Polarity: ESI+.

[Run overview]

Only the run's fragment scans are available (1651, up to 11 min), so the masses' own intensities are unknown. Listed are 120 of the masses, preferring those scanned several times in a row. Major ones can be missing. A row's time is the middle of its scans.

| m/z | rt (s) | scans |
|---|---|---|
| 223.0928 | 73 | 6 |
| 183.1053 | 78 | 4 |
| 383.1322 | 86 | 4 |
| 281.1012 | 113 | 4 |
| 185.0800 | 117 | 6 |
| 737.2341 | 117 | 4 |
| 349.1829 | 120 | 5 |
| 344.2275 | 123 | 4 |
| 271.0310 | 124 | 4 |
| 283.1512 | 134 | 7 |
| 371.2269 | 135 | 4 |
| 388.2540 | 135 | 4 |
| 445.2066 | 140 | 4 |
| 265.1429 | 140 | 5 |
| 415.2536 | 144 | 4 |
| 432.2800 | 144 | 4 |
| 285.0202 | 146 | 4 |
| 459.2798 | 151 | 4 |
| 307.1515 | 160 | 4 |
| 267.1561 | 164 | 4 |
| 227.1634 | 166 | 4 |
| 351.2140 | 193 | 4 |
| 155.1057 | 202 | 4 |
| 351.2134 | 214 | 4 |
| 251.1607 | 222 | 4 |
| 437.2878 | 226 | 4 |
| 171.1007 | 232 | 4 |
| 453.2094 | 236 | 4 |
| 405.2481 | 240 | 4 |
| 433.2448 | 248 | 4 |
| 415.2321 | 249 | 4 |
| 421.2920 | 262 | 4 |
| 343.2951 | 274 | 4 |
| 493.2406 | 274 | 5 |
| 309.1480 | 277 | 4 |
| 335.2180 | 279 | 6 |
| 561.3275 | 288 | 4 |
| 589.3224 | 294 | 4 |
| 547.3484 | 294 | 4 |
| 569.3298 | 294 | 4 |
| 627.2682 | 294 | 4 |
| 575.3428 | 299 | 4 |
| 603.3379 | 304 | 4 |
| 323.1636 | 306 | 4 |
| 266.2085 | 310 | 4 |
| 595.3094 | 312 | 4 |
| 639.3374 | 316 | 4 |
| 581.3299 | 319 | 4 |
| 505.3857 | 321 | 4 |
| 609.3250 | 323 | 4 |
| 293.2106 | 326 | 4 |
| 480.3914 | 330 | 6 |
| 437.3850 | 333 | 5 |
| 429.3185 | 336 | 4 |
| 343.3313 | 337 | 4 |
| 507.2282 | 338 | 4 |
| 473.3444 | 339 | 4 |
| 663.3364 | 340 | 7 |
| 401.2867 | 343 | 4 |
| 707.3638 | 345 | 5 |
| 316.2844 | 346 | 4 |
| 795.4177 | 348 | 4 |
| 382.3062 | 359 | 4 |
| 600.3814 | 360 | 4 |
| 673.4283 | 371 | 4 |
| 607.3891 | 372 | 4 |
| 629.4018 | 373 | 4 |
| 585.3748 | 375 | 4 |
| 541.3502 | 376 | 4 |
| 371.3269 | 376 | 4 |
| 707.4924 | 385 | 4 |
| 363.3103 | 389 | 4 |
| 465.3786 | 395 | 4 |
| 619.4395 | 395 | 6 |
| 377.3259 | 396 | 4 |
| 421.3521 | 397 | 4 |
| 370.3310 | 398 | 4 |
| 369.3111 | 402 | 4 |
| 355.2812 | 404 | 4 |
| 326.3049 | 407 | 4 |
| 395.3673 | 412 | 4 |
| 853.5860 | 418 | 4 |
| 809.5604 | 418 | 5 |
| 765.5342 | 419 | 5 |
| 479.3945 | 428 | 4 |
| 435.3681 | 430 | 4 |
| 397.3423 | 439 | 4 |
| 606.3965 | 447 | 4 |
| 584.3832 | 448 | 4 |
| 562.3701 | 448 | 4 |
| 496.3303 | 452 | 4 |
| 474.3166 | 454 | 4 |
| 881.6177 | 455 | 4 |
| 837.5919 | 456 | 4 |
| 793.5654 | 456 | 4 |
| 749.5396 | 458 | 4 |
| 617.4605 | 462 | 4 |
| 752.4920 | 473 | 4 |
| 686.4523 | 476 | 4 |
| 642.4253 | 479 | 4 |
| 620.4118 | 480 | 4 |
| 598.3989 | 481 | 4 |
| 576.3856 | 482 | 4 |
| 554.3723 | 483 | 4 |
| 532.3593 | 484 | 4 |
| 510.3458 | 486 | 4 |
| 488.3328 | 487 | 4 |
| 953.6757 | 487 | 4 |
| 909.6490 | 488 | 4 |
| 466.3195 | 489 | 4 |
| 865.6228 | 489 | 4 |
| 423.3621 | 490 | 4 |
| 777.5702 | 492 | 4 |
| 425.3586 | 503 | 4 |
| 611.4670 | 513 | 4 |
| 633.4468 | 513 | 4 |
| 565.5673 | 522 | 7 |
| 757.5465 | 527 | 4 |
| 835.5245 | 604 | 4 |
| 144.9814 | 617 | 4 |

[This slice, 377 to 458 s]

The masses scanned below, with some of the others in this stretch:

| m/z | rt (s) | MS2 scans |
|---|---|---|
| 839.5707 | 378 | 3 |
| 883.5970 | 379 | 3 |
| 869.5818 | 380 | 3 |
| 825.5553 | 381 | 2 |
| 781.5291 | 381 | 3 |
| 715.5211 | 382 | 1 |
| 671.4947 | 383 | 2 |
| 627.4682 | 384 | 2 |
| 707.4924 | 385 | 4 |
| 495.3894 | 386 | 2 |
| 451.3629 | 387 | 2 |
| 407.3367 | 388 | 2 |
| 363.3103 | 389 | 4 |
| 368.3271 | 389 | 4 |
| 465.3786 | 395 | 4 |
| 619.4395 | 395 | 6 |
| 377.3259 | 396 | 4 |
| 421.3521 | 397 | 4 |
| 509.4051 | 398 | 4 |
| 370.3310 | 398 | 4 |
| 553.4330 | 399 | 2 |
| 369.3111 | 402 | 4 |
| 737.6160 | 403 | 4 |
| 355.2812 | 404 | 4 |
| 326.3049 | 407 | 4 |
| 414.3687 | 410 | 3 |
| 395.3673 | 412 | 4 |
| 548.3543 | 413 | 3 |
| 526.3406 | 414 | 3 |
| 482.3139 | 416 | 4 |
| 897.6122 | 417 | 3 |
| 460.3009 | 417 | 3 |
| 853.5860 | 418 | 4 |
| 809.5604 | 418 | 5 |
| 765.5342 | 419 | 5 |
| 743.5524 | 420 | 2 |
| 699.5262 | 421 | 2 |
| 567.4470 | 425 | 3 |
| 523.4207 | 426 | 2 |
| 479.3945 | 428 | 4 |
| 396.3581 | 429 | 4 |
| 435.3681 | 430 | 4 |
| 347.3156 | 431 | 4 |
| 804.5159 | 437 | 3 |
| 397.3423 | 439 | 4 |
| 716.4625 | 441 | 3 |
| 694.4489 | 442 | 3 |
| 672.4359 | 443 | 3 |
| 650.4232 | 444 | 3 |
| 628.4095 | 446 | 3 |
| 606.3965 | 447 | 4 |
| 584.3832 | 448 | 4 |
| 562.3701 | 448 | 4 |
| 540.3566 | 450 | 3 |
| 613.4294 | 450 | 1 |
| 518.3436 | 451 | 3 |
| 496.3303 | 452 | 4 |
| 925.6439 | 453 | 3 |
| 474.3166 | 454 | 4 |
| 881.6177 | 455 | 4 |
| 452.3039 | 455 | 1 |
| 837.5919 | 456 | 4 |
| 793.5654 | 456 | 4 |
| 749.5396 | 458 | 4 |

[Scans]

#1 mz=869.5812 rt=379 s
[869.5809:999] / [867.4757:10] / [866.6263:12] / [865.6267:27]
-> Tentative composition C42H86NaO16+. Another ion of the same compound would help confirm this.

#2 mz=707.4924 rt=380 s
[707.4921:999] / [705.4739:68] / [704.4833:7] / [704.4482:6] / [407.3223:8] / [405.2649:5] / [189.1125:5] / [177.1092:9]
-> Tentative composition C46H69NaO2P+. This scan alone may not settle the call.

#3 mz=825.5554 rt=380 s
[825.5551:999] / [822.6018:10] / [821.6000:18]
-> Tentative composition C40H82NaO15+. Another ion of the same compound would help confirm this.

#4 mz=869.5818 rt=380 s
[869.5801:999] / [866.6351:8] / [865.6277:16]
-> Tentative composition C42H86NaO16+. Another ion of the same compound would help confirm this.

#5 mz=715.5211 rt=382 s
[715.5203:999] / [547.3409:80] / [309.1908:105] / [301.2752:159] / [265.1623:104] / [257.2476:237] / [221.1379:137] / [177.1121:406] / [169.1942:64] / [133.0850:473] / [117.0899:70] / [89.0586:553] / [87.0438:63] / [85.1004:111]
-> C36H75O13+; most likely C36H74O13 as [M+H]+. No structure assigned.
Assigned peaks:
- 715.5203 precursor
- 309.1908 C14H29O7+
- 257.2476 C16H33O2+
- 221.1379 C10H21O5+
- 177.1121 C8H17O4+
- 169.1942 C12H25+
- 133.0850 C6H13O3+
- 117.0899 C6H13O2+
- 89.0586 C4H9O2+
- 87.0438 C4H7O2+
- 85.1004 C6H13+

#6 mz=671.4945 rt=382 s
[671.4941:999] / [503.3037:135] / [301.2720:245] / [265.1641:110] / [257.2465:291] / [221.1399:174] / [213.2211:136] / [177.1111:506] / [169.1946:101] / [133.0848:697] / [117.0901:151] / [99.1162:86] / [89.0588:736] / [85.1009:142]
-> C34H71O12+; most likely C34H70O12 as [M+H]+. No structure assigned. Class: Organooxygen compounds.
Assigned peaks:
- 671.4941 precursor
- 503.3037 C22H47O12+
- 301.2720 C18H37O3+
- 265.1641 C12H25O6+
- 257.2465 C16H33O2+
- 213.2211 C14H29O+
- 177.1111 C8H17O4+
- 169.1946 C12H25+
- 133.0848 C6H13O3+
- 117.0901 C6H13O2+
- 99.1162 C7H15+
- 89.0588 C4H9O2+
- 85.1009 C6H13+
Candidates for C34H70O12 [M+H]+, with the chance of each:
- CCCCCCCCCCCCOCCOCCOCCOCCOCCOCCOCCOCCOCCOCCOCCO, p=0.45
- not listed, p=0.55

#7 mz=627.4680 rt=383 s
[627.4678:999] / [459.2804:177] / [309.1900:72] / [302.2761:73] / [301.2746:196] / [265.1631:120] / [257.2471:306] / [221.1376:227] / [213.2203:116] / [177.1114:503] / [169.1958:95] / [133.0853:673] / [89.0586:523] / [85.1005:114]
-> C32H67O11+; most likely C32H66O11 as [M+H]+. No structure assigned. Class: Organooxygen compounds.
Assigned peaks:
- 627.4678 precursor
- 459.2804 C20H43O11+
- 309.1900 C14H29O7+
- 301.2746 C18H37O3+
- 265.1631 C12H25O6+
- 257.2471 C16H33O2+
- 221.1376 C10H21O5+
- 213.2203 C14H29O+
- 177.1114 C8H17O4+
- 169.1958 C12H25+
- 133.0853 C6H13O3+
- 89.0586 C4H9O2+
- 85.1005 C6H13+
Candidates for C32H66O11 [M+H]+, with the chance of each:
- CCCCCCCCCCCCOCCOCCOCCOCCOCCOCCOCCOCCOCCOCCO, p=0.46
- not listed, p=0.54

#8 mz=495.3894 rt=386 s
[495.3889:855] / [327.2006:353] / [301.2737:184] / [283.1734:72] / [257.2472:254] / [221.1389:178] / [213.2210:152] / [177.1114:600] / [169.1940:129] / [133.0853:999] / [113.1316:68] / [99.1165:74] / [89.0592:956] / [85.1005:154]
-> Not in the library, but it fragments like Laureth-5 (CCCCCCCCCCCCOCCOCCOCCOCCOCCO) offset by +88.0524 = +C4H8O2. So [M+H]+ of C26H54O8. Treat the relationship as a lead only.
Assigned peaks:
- 495.3889 precursor
- 327.2006 C14H31O8+
- 283.1734 C12H27O7+
- 257.2472 C16H33O2+
- 221.1389 C10H21O5+
- 177.1114 C8H17O4+
- 169.1940 C12H25+
- 133.0853 C6H13O3+
- 113.1316 C8H17+
- 99.1165 C7H15+
- 89.0592 C4H9O2+
- 85.1005 C6H13+

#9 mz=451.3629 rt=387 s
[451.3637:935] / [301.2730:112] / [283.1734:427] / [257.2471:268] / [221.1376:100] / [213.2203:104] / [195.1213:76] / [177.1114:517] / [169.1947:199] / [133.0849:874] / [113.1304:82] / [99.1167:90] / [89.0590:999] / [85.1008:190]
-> C24H51O7+; most likely C24H50O7 as [M+H]+. No structure assigned.
Assigned peaks:
- 451.3637 precursor
- 301.2730 C18H37O3+
- 283.1734 C12H27O7+
- 257.2471 C16H33O2+
- 213.2203 C14H29O+
- 169.1947 C12H25+
- 99.1167 C7H15+
- 85.1008 C6H13+
Candidates for C24H50O7 [M+H]+, with the chance of each:
- Hexaethylene glycol monododecyl ether, CCCCCCCCCCCCOCCOCCOCCOCCOCCOCCO, p=0.46
- not listed, p=0.54

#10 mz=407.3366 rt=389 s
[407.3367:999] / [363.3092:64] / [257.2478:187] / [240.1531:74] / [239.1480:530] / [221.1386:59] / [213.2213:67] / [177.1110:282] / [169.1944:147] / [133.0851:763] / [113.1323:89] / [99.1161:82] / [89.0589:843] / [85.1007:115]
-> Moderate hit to Laureth-5, CCCCCCCCCCCCOCCOCCOCCOCCOCCO; C22H46O6 as [M+H]+. The formula is firmer than the structure. Chain, branch and double-bond positions are not determined. (Organic oxygen compounds / Organooxygen compounds).
Assigned peaks:
- 407.3367 precursor
- 239.1480 C10H23O6+
- 169.1944 C12H25+
- 113.1323 C8H17+
- 99.1161 C7H15+
- 85.1007 C6H13+

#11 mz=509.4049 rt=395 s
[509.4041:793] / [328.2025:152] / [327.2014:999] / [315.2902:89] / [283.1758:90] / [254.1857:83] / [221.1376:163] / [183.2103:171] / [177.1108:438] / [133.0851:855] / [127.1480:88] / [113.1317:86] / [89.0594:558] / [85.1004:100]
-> C27H57O8+; most likely C27H56O8 as [M+H]+. No structure assigned.
Assigned peaks:
- 509.4041 precursor
- 327.2014 C14H31O8+
- 315.2902 C19H39O3+
- 283.1758 C12H27O7+
- 183.2103 C13H27+
- 127.1480 C9H19+
- 113.1317 C8H17+
- 85.1004 C6H13+
Candidates for C27H56O8 [M+H]+, with the chance of each:
- CCCCCCCCCCCCCOCCOCCOCCOCCOCCOCCOCCO, p=0.27
- CC(C)CCCCCCCCCCOCCOCCOCCOCCOCCOCCOCCO, p=0.11
- not listed, p=0.62

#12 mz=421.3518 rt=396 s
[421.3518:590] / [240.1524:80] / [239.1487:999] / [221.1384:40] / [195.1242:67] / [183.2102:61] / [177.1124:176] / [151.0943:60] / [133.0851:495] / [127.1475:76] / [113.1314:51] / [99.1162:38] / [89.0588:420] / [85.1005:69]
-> C23H49O6+; most likely C23H48O6 as [M+H]+. No structure assigned. Class: Organooxygen compounds.
Assigned peaks:
- 421.3518 precursor
- 239.1487 C10H23O6+
- 183.2102 C13H27+
- 127.1475 C9H19+
- 113.1314 C8H17+
- 85.1005 C6H13+
Candidates for C23H48O6 [M+H]+, with the chance of each:
- 2-[2-[2-[2-(2-tridecoxyethoxy)ethoxy]ethoxy]ethoxy]ethanol, CCCCCCCCCCCCCOCCOCCOCCOCCOCCO, p=0.46
- CC(C)CC(C)CC(C)CC(C)COCCOCCOCCOCCOCCO, p=0.04
- CC(C)CC(C)CCCC(C)CCOCCOCCOCCOCCOCCO, p=0.03
- not listed, p=0.47

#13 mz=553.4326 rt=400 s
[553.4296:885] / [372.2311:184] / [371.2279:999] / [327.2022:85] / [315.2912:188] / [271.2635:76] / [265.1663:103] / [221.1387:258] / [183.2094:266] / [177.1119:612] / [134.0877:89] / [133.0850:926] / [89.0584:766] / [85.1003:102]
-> C29H61O9+; most likely C29H60O9 as [M+H]+. No structure assigned. Class: Organooxygen compounds.
Assigned peaks:
- 553.4296 precursor
- 371.2279 C16H35O9+
- 327.2022 C14H31O8+
- 271.2635 C17H35O2+
- 221.1387 C10H21O5+
- 177.1119 C8H17O4+
- 133.0850 C6H13O3+
- 85.1003 C6H13+
Candidates for C29H60O9 [M+H]+, with the chance of each:
- CCCCCCCCCCCCCOCCOCCOCCOCCOCCOCCOCCOCCO, p=0.36
- CC(C)CCCCCCCCCCOCCOCCOCCOCCOCCOCCOCCOCCO, p=0.05
- not listed, p=0.59

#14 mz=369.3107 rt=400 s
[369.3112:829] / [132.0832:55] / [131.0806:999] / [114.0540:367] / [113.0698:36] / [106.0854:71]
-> Tentative composition C21H41N2O3+.
Assigned peaks:
- 369.3112 precursor
- 131.0806 C5H11N2O2+
- 114.0540 C5H8NO2+
- 106.0854 C4H12NO2+

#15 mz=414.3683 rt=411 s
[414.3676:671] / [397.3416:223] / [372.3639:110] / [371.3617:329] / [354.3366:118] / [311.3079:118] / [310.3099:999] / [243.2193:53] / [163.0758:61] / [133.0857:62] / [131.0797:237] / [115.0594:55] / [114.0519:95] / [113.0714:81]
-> C23H48N3O3+; most likely C23H47N3O3 as [M+H]+. No structure assigned.
Assigned peaks:
- 414.3676 precursor
- 397.3416 C23H45N2O3+
- 371.3617 C22H47N2O2+
- 354.3366 C22H44NO2+
- 310.3099 C20H40NO+
- 163.0758 C10H11O2+
- 113.0714 C5H9N2O+
Candidates for C23H47N3O3 [M+H]+, with the chance of each:
- N-[2-[carbamoyl(2-hydroxyethyl)amino]ethyl]octadecanamide, CCCCCCCCCCCCCCCCCC(=O)NCCN(CCO)C(N)=O, p=0.48
- not listed, p=0.52

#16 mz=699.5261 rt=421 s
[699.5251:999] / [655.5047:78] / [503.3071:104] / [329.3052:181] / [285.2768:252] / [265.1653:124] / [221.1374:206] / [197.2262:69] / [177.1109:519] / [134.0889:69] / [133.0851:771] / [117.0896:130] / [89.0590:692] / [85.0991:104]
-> C36H75O12+; most likely C36H74O12 as [M+H]+. No structure assigned. Class: Organooxygen compounds.
Assigned peaks:
- 699.5251 precursor
- 503.3071 C22H47O12+
- 329.3052 C20H41O3+
- 265.1653 C12H25O6+
- 221.1374 C10H21O5+
- 197.2262 C14H29+
- 177.1109 C8H17O4+
- 133.0851 C6H13O3+
- 89.0590 C4H9O2+
Candidates for C36H74O12 [M+H]+, with the chance of each:
- CCCCCCCCCCCCCCOCCOCCOCCOCCOCCOCCOCCOCCOCCOCCOCCO, p=0.47
- not listed, p=0.53

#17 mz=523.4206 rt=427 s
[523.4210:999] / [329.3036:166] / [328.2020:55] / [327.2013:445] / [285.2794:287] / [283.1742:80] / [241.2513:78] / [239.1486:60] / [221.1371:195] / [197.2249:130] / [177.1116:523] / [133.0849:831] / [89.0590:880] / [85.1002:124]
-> C28H59O8+; most likely C28H58O8 as [M+H]+. No structure assigned. Class: Organooxygen compounds.
Assigned peaks:
- 523.4210 precursor
- 329.3036 C20H41O3+
- 327.2013 C14H31O8+
- 285.2794 C18H37O2+
- 283.1742 C12H27O7+
- 241.2513 C16H33O+
- 239.1486 C10H23O6+
- 85.1002 C6H13+
Candidates for C28H58O8 [M+H]+, with the chance of each:
- CCCCCCCCCCCCCCOCCOCCOCCOCCOCCOCCOCCO, p=0.45
- not listed, p=0.55

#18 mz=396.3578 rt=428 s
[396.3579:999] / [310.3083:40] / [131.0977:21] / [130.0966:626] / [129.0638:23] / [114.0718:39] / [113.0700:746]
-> C23H46N3O2+; most likely C23H45N3O2 as [M+H]+. No structure assigned.
Assigned peaks:
- 396.3579 precursor
- 130.0966 C5H12N3O+
- 113.0700 C5H9N2O+
Candidates for C23H45N3O2 [M+H]+, with the chance of each:
- CCCCCCCCCCCCCCCCCC(=O)NCCN1CCNC1=O (in silico), p=0.20
- not listed, p=0.80

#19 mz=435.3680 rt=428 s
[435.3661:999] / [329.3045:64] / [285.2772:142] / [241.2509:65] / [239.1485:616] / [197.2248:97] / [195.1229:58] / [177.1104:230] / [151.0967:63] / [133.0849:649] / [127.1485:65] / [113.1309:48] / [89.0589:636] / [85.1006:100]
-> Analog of Laureth-5 (CCCCCCCCCCCCOCCOCCOCCOCCOCCO); mass difference +28.0313, +C2H4. Ion C24H51O6+, neutral C24H50O6. Reads as C2H4 more (chain two carbons longer, or two methyls). Treat the relationship as a lead only.
Assigned peaks:
- 435.3661 precursor
- 239.1485 C10H23O6+
- 195.1229 C8H19O5+
- 151.0967 C6H15O4+
- 127.1485 C9H19+
- 85.1006 C6H13+

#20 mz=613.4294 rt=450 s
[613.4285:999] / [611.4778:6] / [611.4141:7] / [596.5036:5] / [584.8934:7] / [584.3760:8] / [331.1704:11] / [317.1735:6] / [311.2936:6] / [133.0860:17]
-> Tentative composition C32H62NaO9+. This scan alone may not settle the call.

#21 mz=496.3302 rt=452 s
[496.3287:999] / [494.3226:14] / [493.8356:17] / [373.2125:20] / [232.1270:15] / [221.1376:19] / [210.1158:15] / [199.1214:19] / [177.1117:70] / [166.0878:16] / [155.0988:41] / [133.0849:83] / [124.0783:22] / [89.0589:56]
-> By mass alone: 89.0589 C4H9O2+. Possible markers: 89.0589 (polyethylene glycol unit).

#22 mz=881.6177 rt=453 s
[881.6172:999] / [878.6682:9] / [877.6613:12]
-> Tentative composition C44H90NaO15+. Another ion of the same compound would help confirm this.

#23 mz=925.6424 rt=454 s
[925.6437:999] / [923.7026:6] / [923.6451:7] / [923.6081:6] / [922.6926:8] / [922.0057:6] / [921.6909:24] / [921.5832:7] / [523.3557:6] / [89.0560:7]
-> Tentative composition C46H94NaO16+. Another ion of the same compound would help confirm this.

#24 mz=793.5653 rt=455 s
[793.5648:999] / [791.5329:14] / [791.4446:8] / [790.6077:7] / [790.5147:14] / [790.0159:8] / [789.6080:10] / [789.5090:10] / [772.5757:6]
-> Tentative composition C40H82NaO13+. Another ion of the same compound would help confirm this.

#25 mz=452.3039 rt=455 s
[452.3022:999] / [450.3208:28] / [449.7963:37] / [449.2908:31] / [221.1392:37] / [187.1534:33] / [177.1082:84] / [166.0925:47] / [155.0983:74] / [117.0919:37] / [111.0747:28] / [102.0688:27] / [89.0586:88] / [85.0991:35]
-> No annotation.

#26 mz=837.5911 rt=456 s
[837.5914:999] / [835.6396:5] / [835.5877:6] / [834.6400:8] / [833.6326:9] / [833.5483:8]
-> Tentative composition C42H86NaO14+. Another ion of the same compound would help confirm this.

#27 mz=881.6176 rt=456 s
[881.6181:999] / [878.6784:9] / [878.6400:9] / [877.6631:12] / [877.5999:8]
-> Tentative composition C44H90NaO15+. Another ion of the same compound would help confirm this.

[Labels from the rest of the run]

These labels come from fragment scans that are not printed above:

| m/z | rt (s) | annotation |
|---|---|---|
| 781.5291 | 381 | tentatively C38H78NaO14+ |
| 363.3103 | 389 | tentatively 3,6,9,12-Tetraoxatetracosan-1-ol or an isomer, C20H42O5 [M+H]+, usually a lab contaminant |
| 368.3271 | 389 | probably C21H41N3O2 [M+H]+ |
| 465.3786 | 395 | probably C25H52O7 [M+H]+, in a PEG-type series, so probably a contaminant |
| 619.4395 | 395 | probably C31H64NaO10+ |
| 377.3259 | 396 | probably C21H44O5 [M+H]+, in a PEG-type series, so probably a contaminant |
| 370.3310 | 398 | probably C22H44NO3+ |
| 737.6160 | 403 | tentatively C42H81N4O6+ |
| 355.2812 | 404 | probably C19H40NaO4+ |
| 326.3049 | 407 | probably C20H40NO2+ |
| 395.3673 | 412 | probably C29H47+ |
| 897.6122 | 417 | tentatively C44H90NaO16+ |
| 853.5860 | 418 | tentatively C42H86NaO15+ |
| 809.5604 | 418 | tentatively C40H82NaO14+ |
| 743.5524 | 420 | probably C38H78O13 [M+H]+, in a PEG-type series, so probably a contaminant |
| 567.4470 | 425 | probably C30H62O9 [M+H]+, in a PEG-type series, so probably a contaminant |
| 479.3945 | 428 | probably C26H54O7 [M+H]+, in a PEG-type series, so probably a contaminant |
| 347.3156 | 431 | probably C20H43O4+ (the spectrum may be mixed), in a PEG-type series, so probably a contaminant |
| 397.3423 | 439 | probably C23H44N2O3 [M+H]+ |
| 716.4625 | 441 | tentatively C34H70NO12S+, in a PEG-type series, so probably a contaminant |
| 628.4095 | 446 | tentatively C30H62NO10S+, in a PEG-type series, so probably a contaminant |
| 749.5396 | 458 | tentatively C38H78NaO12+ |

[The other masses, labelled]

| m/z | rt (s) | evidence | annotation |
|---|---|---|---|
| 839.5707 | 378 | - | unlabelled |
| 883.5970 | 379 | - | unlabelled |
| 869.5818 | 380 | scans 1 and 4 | tentatively C42H86NaO16+ |
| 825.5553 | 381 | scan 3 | tentatively C40H82NaO15+ |
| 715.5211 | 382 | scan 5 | probably C36H74O13 [M+H]+, in a PEG-type series, so probably a contaminant |
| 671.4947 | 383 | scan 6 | probably C34H70O12 [M+H]+, in a PEG-type series, so probably a contaminant |
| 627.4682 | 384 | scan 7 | probably C32H66O11 [M+H]+, in a PEG-type series, so probably a contaminant |
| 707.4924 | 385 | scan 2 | tentatively C46H69NaO2P+ |
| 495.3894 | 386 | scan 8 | probably C26H54O8 [M+H]+, in a PEG-type series, so probably a contaminant |
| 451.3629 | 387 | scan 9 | probably C24H50O7 [M+H]+, in a PEG-type series, so probably a contaminant |
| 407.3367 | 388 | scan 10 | tentatively Laureth-5 or an isomer, C22H46O6 [M+H]+, usually a lab contaminant |
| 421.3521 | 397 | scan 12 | probably C23H48O6 [M+H]+, in a PEG-type series, so probably a contaminant |
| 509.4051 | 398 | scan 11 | probably C27H56O8 [M+H]+, in a PEG-type series, so probably a contaminant |
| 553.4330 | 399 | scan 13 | probably C29H60O9 [M+H]+, in a PEG-type series, so probably a contaminant |
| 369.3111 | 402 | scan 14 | tentatively C21H41N2O3+ |
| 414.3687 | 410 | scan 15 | probably C23H47N3O3 [M+H]+ |
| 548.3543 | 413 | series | likely a PEG-type polymer or detergent, one of a series with steps of C2H4O |
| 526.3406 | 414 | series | likely a PEG-type polymer or detergent, one of a series with steps of C2H4O |
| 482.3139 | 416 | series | likely a PEG-type polymer or detergent, one of a series with steps of C2H4O |
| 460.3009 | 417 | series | likely a PEG-type polymer or detergent, one of a series with steps of C2H4O |
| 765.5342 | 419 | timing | probably [M+Na]+ of the molecule that gives 743.5524 (C38H78O13), in a PEG-type series, so probably a contaminant |
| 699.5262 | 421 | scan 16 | probably C36H74O12 [M+H]+, in a PEG-type series, so probably a contaminant |
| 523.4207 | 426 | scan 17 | probably C28H58O8 [M+H]+, in a PEG-type series, so probably a contaminant |
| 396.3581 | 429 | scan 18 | probably C23H45N3O2 [M+H]+ |
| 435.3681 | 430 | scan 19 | C24H51O6+, in a PEG-type series, so probably a contaminant |
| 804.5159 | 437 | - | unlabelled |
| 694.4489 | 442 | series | likely a PEG-type polymer or detergent, one of a series with steps of C2H4O |
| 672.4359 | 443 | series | likely a PEG-type polymer or detergent, one of a series with steps of C2H4O |
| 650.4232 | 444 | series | likely a PEG-type polymer or detergent, one of a series with steps of C2H4O |
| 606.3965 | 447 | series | likely a PEG-type polymer or detergent, one of a series with steps of C2H4O |
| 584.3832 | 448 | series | likely a PEG-type polymer or detergent, one of a series with steps of C2H4O |
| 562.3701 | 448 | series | likely a PEG-type polymer or detergent, one of a series with steps of C2H4O |
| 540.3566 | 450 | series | likely a PEG-type polymer or detergent, one of a series with steps of C2H4O |
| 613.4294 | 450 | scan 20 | tentatively C32H62NaO9+ |
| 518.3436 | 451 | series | likely a PEG-type polymer or detergent, one of a series with steps of C2H4O |
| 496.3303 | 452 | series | likely a PEG-type polymer or detergent, one of a series with steps of C2H4O |
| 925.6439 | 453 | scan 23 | tentatively C46H94NaO16+ |
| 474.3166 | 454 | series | likely a PEG-type polymer or detergent, one of a series with steps of C2H4O |
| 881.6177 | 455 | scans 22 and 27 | tentatively C44H90NaO15+ |
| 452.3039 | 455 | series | likely a PEG-type polymer or detergent, one of a series with steps of C2H4O |
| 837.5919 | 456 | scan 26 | tentatively C42H86NaO14+ |
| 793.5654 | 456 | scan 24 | tentatively C40H82NaO13+ |

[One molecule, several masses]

- At 420 s, 2 masses probably come from one molecule, C38H78O13, in a PEG-type series, so probably a contaminant: 743.5524 [M+H]+ and 765.5342 [M+Na]+.